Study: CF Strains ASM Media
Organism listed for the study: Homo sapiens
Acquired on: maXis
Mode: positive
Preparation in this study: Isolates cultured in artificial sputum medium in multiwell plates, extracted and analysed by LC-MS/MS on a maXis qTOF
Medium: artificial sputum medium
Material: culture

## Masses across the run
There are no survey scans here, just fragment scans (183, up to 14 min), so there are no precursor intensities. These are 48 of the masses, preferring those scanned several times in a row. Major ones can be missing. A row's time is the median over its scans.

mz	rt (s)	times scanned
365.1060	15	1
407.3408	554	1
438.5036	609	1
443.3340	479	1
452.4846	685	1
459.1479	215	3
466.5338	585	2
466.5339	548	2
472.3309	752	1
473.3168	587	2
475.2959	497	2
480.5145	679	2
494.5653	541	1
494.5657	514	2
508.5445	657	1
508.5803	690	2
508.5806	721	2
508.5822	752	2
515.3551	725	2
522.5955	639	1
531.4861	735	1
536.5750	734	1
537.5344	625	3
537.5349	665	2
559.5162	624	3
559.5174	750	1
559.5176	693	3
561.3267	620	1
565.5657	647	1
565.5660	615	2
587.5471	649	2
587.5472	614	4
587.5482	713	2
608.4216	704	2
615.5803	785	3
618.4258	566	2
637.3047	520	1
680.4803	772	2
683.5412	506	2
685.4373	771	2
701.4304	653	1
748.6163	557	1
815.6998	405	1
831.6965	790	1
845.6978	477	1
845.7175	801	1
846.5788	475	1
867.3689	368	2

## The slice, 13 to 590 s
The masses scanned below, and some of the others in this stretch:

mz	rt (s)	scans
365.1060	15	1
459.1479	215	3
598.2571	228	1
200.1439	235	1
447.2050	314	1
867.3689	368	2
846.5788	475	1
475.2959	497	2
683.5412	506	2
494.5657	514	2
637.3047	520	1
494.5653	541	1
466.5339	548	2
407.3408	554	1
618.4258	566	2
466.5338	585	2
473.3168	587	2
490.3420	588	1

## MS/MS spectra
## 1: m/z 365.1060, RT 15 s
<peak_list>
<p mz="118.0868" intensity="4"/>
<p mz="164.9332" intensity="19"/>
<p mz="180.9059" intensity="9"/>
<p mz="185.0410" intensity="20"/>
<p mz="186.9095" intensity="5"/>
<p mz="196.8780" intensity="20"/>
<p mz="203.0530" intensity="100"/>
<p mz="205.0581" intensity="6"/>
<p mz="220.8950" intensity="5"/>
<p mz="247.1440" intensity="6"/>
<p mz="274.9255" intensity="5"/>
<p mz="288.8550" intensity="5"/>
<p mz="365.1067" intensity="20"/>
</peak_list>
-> C12H22NaO11+; most likely C12H22O11 as [M+Na]+. No structure assigned. Estimated probability 0.72. Class: Organooxygen compounds.
Fragment ions: 185.0410 C6H10NaO5+ | 203.0530 C6H12NaO6+ | 365.1067 C12H22NaO11+ (precursor)

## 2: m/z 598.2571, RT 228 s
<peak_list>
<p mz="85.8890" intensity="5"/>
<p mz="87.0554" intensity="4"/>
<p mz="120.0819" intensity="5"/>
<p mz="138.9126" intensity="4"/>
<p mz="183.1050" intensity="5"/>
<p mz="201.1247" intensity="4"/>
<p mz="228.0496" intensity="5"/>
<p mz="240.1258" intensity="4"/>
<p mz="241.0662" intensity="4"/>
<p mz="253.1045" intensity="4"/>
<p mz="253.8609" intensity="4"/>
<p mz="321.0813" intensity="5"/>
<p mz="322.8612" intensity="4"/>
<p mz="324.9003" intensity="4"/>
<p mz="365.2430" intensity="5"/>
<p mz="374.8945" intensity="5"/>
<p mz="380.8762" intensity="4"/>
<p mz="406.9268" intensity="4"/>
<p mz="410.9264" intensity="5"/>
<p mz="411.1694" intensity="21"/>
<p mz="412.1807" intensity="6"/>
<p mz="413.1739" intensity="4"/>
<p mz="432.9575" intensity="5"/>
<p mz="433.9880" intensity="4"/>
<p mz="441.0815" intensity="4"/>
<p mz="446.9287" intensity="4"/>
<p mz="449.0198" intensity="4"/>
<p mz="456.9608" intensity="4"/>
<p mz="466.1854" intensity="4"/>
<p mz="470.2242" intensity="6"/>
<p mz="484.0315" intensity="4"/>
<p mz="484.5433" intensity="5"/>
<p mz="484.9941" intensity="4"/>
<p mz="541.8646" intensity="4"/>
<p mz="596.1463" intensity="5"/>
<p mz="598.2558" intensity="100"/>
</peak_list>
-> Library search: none. Formula: undetermined. Small ions: 120.0819 C8H10N+, 87.0554 C3H7N2O+.

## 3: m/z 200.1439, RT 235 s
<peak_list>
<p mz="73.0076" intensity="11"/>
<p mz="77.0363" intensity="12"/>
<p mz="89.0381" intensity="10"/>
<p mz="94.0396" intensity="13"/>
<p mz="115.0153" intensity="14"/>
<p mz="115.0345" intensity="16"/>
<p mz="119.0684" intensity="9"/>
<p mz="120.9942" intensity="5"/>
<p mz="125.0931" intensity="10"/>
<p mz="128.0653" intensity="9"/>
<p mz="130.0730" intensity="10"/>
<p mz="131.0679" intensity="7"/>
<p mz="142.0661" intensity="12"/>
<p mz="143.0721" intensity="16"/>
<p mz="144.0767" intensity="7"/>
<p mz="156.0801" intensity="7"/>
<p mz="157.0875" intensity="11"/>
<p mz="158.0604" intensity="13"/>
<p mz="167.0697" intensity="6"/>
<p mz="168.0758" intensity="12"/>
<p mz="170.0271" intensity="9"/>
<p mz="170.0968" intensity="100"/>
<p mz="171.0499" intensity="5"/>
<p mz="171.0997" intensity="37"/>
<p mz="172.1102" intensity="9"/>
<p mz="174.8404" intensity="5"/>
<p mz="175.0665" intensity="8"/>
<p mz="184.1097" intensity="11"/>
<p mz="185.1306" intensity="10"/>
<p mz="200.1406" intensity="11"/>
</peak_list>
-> C14H18N+; most likely C14H17N as [M+H]+. No structure assigned. Estimated probability 0.85.
Fragment ions: 89.0381 C7H5+ | 142.0661 C10H8N+ loss of C4H10 | 156.0801 C11H10N+ loss of C3H8 | 170.0968 C12H12N+ loss of C2H6
Ranked candidates for C14H17N [M+H]+: 2,4-dimethyl-8-propylquinoline, CCCc1cccc2c(C)cc(C)nc12 (13%) | 2,3-dimethyl-8-propylquinoline, CCCc1cccc2cc(C)c(C)nc12 (7%) | not listed (80%)

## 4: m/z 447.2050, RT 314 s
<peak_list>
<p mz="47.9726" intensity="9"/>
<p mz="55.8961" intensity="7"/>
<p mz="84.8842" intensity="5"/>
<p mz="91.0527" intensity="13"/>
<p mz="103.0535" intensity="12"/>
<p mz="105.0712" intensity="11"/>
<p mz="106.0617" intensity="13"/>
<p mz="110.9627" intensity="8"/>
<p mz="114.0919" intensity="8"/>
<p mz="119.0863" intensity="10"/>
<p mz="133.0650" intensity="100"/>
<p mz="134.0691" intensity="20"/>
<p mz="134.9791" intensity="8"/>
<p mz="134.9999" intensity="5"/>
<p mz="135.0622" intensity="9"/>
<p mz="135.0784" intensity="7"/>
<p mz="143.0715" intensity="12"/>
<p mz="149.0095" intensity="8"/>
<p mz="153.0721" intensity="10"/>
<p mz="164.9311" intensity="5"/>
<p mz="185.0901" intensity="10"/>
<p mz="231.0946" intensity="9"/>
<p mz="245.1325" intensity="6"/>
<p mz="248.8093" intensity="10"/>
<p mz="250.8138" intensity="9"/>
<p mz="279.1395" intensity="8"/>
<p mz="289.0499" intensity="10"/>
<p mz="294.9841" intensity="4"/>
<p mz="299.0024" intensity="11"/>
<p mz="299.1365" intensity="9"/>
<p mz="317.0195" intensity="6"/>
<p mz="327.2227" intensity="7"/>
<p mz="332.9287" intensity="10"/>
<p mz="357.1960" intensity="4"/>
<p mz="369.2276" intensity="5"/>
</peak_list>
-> Tentative composition C24H31O8+. A better scan would help confirm this. Estimated probability 0.82.
Fragment ions: 103.0535 C8H7+ | 105.0712 C8H9+ | 119.0863 C9H11+ | 133.0650 C9H9O+ | 143.0715 C7H11O3+ | 149.0095 C4H5O6+ | 245.1325 C19H17+ | 279.1395 C19H19O2+

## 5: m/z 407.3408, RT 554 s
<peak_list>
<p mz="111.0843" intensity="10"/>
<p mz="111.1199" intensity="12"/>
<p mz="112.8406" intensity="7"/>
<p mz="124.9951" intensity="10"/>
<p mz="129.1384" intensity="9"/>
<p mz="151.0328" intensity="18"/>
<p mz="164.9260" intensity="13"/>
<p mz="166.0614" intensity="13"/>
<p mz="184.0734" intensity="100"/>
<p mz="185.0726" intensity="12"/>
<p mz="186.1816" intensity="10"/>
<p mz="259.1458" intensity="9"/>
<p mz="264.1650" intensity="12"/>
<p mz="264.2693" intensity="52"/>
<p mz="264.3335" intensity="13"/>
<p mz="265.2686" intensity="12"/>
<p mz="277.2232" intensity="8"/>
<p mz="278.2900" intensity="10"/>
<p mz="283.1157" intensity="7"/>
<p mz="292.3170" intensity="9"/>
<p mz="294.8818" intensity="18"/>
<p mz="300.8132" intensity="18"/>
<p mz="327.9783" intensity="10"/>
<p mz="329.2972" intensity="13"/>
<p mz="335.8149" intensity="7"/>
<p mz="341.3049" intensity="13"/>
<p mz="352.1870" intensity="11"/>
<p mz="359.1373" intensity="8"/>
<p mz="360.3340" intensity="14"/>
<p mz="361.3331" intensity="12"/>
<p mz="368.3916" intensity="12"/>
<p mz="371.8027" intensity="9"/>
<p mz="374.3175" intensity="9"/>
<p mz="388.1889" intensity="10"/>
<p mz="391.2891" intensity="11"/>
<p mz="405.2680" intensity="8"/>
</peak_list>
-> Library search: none. Formula: undetermined. Losses from the precursor: CH2O2 to 361.3331. Small ions: 129.1384 C7H17N2+.

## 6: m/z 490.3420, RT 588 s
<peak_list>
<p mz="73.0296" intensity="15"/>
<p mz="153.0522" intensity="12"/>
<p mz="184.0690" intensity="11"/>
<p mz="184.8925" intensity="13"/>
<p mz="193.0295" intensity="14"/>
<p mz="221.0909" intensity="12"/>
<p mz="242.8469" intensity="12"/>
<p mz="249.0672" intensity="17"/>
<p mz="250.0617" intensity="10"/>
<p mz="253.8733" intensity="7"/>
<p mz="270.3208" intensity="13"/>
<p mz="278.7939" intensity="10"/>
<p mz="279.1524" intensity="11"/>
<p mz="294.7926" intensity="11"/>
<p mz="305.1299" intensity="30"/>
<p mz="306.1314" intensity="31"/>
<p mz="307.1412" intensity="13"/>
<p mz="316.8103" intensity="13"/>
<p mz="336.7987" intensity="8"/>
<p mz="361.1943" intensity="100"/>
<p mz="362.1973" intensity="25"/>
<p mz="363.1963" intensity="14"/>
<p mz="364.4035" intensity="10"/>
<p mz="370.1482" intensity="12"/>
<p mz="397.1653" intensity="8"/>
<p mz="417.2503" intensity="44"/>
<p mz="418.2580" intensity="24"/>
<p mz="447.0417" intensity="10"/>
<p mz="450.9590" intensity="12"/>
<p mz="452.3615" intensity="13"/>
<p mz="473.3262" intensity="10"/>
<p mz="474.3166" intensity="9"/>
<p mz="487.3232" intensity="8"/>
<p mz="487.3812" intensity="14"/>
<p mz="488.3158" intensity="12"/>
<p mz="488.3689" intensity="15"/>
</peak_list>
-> Composition C31H44N3O2+; not identified further. A better scan would help confirm this.

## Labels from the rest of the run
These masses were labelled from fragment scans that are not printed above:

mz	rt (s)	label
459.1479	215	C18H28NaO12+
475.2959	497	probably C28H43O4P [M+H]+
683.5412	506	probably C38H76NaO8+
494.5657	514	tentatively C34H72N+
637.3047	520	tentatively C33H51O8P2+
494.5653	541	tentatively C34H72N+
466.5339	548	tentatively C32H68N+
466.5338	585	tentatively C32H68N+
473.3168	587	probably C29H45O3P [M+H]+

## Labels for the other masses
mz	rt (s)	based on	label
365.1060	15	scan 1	probably C12H22O11 [M+Na]+
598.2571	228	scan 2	unassigned
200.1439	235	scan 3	probably C14H17N [M+H]+
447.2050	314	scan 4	tentatively C24H31O8+
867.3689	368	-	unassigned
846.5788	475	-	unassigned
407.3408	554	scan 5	unassigned
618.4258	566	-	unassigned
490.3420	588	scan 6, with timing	probably C31H44N3O2+, though it may just be [M+NH4]+ of the molecule that gives 473.3168 (C29H45O3P)